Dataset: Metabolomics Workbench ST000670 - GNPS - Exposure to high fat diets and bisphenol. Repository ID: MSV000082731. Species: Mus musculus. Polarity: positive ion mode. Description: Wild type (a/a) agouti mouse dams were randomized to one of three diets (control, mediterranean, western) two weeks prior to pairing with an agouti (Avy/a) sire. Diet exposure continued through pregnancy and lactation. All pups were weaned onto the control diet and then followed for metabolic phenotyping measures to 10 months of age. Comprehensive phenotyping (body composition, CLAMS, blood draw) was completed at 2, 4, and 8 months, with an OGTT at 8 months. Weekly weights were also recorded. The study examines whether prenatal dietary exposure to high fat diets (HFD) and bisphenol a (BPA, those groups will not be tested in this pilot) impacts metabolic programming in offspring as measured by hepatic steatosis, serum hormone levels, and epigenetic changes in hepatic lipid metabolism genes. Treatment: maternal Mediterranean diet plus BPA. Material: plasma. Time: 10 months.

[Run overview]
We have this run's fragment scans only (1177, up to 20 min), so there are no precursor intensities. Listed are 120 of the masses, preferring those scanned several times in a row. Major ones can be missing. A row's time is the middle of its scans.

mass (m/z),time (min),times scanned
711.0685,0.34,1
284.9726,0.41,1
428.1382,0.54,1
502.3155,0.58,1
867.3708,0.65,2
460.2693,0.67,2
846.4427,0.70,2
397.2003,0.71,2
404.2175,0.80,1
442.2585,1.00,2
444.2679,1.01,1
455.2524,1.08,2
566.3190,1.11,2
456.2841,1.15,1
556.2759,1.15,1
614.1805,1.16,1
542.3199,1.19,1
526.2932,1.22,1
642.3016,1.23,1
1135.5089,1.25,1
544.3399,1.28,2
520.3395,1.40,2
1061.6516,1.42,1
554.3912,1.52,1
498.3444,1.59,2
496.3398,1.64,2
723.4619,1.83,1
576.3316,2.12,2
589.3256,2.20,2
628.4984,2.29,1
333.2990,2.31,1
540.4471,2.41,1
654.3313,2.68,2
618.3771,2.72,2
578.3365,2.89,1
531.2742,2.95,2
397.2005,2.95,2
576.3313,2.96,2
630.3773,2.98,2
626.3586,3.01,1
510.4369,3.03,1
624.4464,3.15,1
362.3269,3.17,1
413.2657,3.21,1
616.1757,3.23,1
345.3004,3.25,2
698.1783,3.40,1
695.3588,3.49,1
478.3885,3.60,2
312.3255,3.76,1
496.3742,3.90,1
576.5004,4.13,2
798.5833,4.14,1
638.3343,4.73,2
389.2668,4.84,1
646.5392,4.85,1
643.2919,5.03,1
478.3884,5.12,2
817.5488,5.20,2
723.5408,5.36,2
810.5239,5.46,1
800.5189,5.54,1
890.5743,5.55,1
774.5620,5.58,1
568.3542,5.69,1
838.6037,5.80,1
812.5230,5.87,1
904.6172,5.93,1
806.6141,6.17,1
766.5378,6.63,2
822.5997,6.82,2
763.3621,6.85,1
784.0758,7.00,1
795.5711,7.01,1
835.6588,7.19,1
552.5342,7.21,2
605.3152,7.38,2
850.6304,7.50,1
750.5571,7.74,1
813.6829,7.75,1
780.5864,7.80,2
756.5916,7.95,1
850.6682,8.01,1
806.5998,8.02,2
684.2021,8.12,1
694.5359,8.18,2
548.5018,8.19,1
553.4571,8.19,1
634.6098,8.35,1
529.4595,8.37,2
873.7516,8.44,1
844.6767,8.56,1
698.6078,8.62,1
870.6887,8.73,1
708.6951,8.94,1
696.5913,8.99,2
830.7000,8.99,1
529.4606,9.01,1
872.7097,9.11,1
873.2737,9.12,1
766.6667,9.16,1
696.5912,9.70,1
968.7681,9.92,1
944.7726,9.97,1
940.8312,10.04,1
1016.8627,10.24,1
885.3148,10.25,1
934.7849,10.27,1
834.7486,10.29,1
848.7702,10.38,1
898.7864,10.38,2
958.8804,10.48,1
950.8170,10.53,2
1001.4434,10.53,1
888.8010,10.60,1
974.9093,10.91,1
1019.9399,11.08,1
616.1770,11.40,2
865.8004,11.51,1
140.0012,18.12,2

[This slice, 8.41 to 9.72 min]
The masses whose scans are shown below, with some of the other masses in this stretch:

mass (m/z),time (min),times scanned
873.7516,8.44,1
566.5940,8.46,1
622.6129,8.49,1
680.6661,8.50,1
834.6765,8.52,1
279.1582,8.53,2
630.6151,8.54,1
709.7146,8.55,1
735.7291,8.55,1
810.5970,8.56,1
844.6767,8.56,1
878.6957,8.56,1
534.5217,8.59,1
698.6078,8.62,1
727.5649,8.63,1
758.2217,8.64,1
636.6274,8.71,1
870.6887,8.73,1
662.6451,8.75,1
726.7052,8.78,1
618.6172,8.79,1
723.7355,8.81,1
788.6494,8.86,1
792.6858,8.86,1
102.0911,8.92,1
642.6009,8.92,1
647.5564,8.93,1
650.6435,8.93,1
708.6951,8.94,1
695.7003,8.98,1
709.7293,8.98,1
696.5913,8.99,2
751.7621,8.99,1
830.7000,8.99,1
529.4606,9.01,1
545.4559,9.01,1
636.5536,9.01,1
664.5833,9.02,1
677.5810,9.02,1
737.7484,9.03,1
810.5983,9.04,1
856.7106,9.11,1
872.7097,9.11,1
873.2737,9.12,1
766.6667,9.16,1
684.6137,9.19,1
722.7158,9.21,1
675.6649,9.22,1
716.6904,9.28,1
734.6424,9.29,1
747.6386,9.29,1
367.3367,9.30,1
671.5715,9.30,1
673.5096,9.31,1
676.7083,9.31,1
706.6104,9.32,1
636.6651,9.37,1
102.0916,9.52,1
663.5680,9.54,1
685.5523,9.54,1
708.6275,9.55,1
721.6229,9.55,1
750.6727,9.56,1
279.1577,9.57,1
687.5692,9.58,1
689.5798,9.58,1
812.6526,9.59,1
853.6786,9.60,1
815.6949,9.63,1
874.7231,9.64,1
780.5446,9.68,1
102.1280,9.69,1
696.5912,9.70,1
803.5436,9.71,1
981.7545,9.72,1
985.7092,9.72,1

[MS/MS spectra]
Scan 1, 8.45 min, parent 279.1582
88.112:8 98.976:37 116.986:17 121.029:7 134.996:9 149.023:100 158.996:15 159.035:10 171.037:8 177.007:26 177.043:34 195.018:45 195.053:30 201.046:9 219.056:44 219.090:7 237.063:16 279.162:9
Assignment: Likely formula C16H22O4 ([M+H]+, ion C16H23O4+). Much of the strong signal is not assigned to this ion.

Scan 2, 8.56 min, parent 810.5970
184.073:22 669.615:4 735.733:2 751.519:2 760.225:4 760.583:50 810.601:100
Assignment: Likely formula C46H84NO8P ([M+H]+, ion C46H85NO8P+). Confidence 0.97. Class: Glycerophospholipids.
Fragment ions: m/z 810.601 C46H85NO8P+ (precursor) | m/z 760.583 C42H83NO8P+ (C4H2 lost) | m/z 184.073 C5H15NO4P+

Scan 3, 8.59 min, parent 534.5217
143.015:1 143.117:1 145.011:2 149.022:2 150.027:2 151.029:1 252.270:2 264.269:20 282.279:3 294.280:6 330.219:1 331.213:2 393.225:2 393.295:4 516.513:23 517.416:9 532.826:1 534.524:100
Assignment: Lipid: Cer 18:1;O2/17:0 (C35H69NO3, [M+H-H2O]+).
Fragment ions: m/z 534.524 C35H68NO2+ (precursor) | m/z 516.513 C35H66NO+ (H2O lost) | m/z 294.280 C19H36NO+ | m/z 282.279 C18H36NO+ | m/z 264.269 C18H34N+ | m/z 252.270 C17H34N+

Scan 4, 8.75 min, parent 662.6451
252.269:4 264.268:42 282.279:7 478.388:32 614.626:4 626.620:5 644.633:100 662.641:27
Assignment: Fragments are those of a ceramide. Mass fits Cer 18:1;O2/25:1, C43H83NO3, as [M+H]+. Double-bond positions are not determined.
Fragment ions: m/z 662.641 C43H84NO3+ (precursor) | m/z 644.633 C43H82NO2+ (H2O lost) | m/z 626.620 C43H80NO+ (2 H2O lost) | m/z 614.626 C42H80NO+ (CH4O2 lost) | m/z 282.279 C18H36NO+ | m/z 264.268 C18H34N+ | m/z 252.269 C17H34N+

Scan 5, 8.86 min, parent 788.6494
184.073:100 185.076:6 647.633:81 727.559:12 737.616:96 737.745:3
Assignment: Composition C45H91NO7P+; not identified further. Confidence 0.99. Class: Glycerophospholipids.
Fragment ions: m/z 647.633 C43H83O3+ (C2H8NO4P lost) | m/z 184.073 C5H15NO4P+

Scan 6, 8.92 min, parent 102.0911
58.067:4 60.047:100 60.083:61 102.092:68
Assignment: Best ion formula, uncertain: C5H12NO+.

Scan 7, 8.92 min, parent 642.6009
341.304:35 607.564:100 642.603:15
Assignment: diacylglycerol; DG 18:0_18:0; C39H76O5; [M+NH4]+.
Fragment ions: m/z 642.603 C39H80NO5+ (precursor) | m/z 607.564 C39H75O4+ (H2O + NH3 lost) | m/z 341.304 C21H41O3+

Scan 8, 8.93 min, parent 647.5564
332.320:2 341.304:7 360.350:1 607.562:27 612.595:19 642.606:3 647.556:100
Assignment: Elutes with scan 7, and the two masses fit one molecule, C39H76O5, as [M+NH4]+ there and [M+Na]+ here. The ion is then C39H76NaO5+.
Fragment ions: m/z 647.556 C39H76NaO5+ (precursor) | m/z 341.304 C21H41O3+

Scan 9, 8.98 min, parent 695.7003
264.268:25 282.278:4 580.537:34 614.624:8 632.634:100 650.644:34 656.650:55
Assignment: Best ion formula, uncertain: C44H91N2O3+. Confidence 0.69.
Fragment ions: m/z 650.644 C42H84NO3+ (C2H7N lost) | m/z 632.634 C42H82NO2+ | m/z 614.624 C42H80NO+ | m/z 264.268 C18H34N+

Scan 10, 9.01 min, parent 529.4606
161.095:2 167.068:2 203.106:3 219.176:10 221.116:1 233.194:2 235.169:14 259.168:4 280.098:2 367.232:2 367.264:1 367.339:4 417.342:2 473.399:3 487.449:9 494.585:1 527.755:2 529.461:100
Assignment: Best ion formula, uncertain: C35H61O3+. Confidence 0.66.
Chance of each structure for C35H60O3 [M+H]+: CCCCCCCCCCCCCCCCCCOC(=O)C=Cc1cc(C(C)(C)C)c(O)c(C(C)(C)C)c1 12% | none of these 88%
Fragment ions: m/z 529.461 C35H61O3+ (precursor) | m/z 487.449 C33H59O2+ (C2H2O lost) | m/z 473.399 C31H53O3+ (C4H8 lost) | m/z 259.168 C17H23O2+ | m/z 235.169 C15H23O2+ | m/z 219.176 C15H23O+ | m/z 203.106 C13H15O2+ | m/z 161.095 C11H13O+

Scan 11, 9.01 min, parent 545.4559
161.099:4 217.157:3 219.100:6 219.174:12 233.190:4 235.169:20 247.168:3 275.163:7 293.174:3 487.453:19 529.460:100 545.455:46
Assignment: Best ion formula, uncertain: C35H61O4+.

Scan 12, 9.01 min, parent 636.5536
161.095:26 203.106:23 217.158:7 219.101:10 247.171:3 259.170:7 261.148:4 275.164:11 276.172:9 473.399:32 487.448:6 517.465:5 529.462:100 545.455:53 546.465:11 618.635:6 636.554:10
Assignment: Best ion formula, uncertain: C39H74NO5+. Much of the strong signal is not assigned to this ion.

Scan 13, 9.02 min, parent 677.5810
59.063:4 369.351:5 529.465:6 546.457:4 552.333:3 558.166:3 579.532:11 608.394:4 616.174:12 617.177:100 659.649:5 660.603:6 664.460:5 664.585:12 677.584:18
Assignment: Best ion formula, uncertain: C41H77N2O5+. Another ion of the same compound would help confirm this. Much of the strong signal is not assigned to this ion.

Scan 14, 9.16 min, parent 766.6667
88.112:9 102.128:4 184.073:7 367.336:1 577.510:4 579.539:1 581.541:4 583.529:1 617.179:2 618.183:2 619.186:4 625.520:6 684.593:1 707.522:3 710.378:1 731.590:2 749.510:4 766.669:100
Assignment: Low-mass fragments fit 102.128 C6H16N+, 88.112 C5H14N+.

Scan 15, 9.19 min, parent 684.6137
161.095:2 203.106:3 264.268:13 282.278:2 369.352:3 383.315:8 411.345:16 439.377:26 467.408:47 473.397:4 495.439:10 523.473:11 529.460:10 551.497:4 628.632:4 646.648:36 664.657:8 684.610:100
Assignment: Composition C41H82NO6+; not identified further. Confidence 0.99. Class: Glycerolipids.
Fragment ions: m/z 684.610 C41H82NO6+ (precursor) | m/z 523.473 C33H63O4+ (C8H19NO2 lost) | m/z 495.439 C31H59O4+ (C10H23NO2 lost) | m/z 467.408 C29H55O4+ | m/z 439.377 C27H51O4+ | m/z 411.345 C25H47O4+ | m/z 383.315 C23H43O4+ | m/z 369.352 C27H45+ | m/z 264.268 C18H34N+ | m/z 203.106 C13H15O2+

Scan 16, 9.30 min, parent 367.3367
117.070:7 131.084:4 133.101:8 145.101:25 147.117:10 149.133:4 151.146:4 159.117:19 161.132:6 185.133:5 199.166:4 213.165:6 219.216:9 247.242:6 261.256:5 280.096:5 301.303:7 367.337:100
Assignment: Best ion formula, uncertain: C27H43+. Confidence 0.86.
Fragment ions: m/z 367.337 C27H43+ (precursor) | m/z 247.242 C18H31+ (C9H12 lost) | m/z 213.165 C16H21+ (C11H22 lost) | m/z 185.133 C14H17+ (C13H26 lost) | m/z 161.132 C12H17+ | m/z 159.117 C12H15+ | m/z 149.133 C11H17+ | m/z 147.117 C11H15+ | m/z 145.101 C11H13+ | m/z 133.101 C10H13+ | m/z 117.070 C9H9+

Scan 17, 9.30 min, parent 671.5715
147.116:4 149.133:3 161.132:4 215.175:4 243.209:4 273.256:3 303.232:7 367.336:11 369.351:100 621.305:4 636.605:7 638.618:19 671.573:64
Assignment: Probably CE 20:5, C47H74O2, as [M+H]+. Confidence 0.73.
Fragment ions: m/z 671.573 C47H75O2+ (precursor) | m/z 369.351 C27H45+ | m/z 367.336 C27H43+ | m/z 303.232 C20H31O2+ | m/z 243.209 C18H27+

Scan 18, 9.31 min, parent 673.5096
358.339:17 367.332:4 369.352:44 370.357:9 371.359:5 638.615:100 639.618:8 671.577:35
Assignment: Likely inorganic or metal-containing ion. This scan alone may not settle the call. Confidence 0.78.

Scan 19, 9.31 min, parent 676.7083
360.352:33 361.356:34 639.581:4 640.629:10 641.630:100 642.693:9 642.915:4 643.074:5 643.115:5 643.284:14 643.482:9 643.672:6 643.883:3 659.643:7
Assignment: Likely inorganic or metal-containing ion. Confidence 0.80.

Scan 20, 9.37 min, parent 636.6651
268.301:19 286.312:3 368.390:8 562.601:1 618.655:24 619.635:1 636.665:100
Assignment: [M+H]+ of C42H85NO2; a weak lead is N-[(2S,3R)-3-hydroxyoctadecan-2-yl]tetracosanamide, CCCCCCCCCCCCCCCCCCCCCCCC(=O)NC(C)C(O)CCCCCCCCCCCCCCC or something close to it. Confidence 0.53.
Fragment ions: m/z 636.665 C42H86NO2+ (precursor) | m/z 618.655 C42H84NO+ (H2O lost) | m/z 368.390 C24H50NO+ | m/z 286.312 C18H40NO+ | m/z 268.301 C18H38N+

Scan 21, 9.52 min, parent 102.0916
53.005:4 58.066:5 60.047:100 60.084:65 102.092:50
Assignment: Best ion formula, uncertain: C5H12NO+.

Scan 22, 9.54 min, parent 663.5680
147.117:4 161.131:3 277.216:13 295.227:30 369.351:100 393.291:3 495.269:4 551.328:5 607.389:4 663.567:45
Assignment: Likely formula C45H74O3 ([M+H]+, ion C45H75O3+). Confidence 0.98. Class: Steroids and steroid derivatives.
Chance of each structure for C45H74O3 [M+H]+: CCCCCc1oc(CCCCCCC(=O)OC2CCC3(C)C(=CCC4C3CCC3(C)C(C(C)CCCC(C)C)CCC43)C2)c(C)c1C 14% | none of these 86%
Fragment ions: m/z 663.567 C45H75O3+ (precursor) | m/z 369.351 C27H45+ | m/z 295.227 C18H31O3+ | m/z 277.216 C18H29O2+

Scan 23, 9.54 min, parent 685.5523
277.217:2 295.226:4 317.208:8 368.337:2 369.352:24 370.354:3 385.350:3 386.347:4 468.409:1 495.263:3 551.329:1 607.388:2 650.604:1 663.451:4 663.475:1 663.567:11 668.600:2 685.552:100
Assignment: Appears at about the same time as scan 22, and the two masses fit one molecule, C45H74O3, as [M+H]+ there and [M+Na]+ here. [M+Na]+ of C45H74O3; a weak lead is CCCc1oc(CCCCCCCCC(=O)OC2CCC3(C)C(=CCC4C3CCC3(C)C(C(C)CCCC(C)C)CCC43)C2)c(C)c1C or something close to it. Confidence 0.52. Class: Steroids and steroid derivatives. Another ion of the same compound would help confirm this.
Fragment ions: m/z 685.552 C45H74NaO3+ (precursor) | m/z 317.208 C18H30NaO3+ | m/z 277.217 C18H29O2+

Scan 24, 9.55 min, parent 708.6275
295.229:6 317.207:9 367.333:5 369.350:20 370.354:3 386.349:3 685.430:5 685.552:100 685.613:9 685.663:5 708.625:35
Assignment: Composition C47H82NO3+; not identified further. This scan alone may not settle the call. Much of the strong signal is not assigned to this ion.

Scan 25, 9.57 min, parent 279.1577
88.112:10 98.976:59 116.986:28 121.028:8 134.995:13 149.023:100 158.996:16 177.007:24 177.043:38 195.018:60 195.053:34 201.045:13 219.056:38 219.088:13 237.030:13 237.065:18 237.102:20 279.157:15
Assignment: Composition C16H23O4+; not identified further. May be an in-source fragment. Much of the strong signal is not assigned to this ion.

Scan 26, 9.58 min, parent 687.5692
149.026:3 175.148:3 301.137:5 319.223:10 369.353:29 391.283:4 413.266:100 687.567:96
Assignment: Best ion formula, uncertain: C45H76NaO3+. Another ion of the same compound would help confirm this.

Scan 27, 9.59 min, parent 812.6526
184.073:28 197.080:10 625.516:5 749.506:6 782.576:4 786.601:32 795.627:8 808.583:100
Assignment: Best ion formula, uncertain: C47H91NO7P+. Much of the strong signal is not assigned to this ion.

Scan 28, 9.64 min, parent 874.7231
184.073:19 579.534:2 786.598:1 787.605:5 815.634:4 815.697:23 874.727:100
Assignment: PC 42:0, C50H100NO8P, [M+H]+; phosphatidylcholine by its class-specific fragments.
Fragment ions: m/z 874.727 C50H101NO8P+ (precursor) | m/z 579.534 C37H71O4+ | m/z 184.073 C5H15NO4P+

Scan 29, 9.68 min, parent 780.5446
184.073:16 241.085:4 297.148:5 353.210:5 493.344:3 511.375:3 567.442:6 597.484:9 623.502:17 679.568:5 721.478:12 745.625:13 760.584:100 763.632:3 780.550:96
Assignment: Composition C42H80NNaO8P+; not identified further.

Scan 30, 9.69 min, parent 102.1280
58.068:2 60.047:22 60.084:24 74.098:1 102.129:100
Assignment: Best ion formula, uncertain: C6H16N+.

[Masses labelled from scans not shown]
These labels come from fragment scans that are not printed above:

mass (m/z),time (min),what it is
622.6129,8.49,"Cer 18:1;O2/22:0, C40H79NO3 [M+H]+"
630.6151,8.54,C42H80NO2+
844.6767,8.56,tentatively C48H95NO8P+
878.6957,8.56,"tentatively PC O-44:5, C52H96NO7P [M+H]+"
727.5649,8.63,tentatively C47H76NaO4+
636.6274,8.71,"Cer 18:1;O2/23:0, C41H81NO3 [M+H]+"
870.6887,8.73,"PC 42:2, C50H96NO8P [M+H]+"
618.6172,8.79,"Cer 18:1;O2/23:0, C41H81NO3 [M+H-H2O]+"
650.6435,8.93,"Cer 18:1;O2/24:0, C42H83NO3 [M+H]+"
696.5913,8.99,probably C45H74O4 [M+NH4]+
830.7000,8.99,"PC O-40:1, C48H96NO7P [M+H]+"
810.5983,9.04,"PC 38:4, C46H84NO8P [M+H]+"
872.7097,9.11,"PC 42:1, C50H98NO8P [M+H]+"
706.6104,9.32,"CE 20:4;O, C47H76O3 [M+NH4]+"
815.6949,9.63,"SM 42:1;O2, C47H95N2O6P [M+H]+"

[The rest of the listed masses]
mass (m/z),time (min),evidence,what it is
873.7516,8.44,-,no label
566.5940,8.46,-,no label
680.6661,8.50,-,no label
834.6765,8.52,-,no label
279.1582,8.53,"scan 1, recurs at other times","probably C16H22O4 [M+H]+ (the spectrum may be mixed) (perhaps background, or a peak's tail)"
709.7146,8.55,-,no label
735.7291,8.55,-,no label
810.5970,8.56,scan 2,probably C46H84NO8P [M+H]+
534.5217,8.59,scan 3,"Cer 18:1;O2/17:0, C35H69NO3 [M+H-H2O]+"
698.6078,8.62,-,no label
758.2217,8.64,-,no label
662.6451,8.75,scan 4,"Cer 18:1;O2/25:1, C43H83NO3 [M+H]+"
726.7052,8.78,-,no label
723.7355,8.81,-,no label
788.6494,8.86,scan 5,C45H91NO7P+
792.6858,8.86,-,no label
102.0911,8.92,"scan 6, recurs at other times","tentatively C5H12NO+ (perhaps background, or a peak's tail)"
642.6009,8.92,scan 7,"DG 18:0_18:0, C39H76O5 [M+NH4]+"
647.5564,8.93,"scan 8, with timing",probably [M+Na]+ of the molecule that gives 642.6009 (DG 18:0_18:0)
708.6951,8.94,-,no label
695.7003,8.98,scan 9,tentatively C44H91N2O3+
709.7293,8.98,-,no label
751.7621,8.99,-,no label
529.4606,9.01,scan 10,tentatively C35H61O3+
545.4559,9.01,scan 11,tentatively C35H61O4+
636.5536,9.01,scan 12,tentatively C39H74NO5+ (the spectrum may be mixed)
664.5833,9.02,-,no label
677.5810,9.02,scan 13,tentatively C41H77N2O5+ (the spectrum may be mixed)
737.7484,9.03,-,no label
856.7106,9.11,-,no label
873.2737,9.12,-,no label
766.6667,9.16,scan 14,no label
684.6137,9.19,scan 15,C41H82NO6+
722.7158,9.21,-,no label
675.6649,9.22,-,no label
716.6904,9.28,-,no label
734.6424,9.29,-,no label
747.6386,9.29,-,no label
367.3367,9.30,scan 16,tentatively C27H43+
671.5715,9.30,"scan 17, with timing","likely CE 20:5, C47H74O2 [M+H]+, though it may just be [M+H-H2O]+ of the molecule that gives 706.6104 (CE 20:4;O)"
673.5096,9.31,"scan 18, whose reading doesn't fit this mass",no label
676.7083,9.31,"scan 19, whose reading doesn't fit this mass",no label
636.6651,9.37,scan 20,"tentatively N-[(2S,3R)-3-hydroxyoctadecan-2-yl]tetracosanamide or an isomer, C42H85NO2 [M+H]+"
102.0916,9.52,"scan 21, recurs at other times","tentatively C5H12NO+ (perhaps background, or a peak's tail)"
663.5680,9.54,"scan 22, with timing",probably [M+H]+ of the molecule that gives 685.5523 (C45H74O3)
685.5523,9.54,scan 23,"tentatively CCCc1oc(CCCCCCCCC(=O)OC2CCC3(C)C(=CCC4C3CCC3(C)C(C(C)CCCC(C)C)CCC43)C2)c(C)c1C or an isomer, C45H74O3 [M+Na]+"
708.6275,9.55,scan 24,probably C47H82NO3+ (the spectrum may be mixed)
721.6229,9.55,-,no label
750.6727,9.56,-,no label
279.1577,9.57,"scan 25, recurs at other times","probably C16H23O4+ (the spectrum may be mixed) (perhaps background, or a peak's tail)"
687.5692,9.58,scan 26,tentatively C45H76NaO3+
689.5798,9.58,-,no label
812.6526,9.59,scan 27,tentatively C47H91NO7P+ (the spectrum may be mixed)
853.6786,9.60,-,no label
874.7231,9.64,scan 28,"PC 42:0, C50H100NO8P [M+H]+"
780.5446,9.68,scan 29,probably C42H80NNaO8P+
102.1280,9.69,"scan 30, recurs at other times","tentatively C6H16N+ (perhaps background, or a peak's tail)"
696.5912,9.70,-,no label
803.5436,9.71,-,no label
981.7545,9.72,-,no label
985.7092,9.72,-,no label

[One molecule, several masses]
- At 8.92 min, 2 masses probably come from one molecule, DG 18:0_18:0 (C39H76O5): 642.6009 [M+NH4]+ and 647.5564 [M+Na]+.
- At 9.54 min, 2 masses probably come from one molecule, tentatively CCCc1oc(CCCCCCCCC(=O)OC2CCC3(C)C(=CCC4C3CCC3(C)C(C(C)CCCC(C)C)CCC43)C2)c(C)c1C or an isomer (C45H74O3): 685.5523 [M+Na]+ and 663.5680 [M+H]+.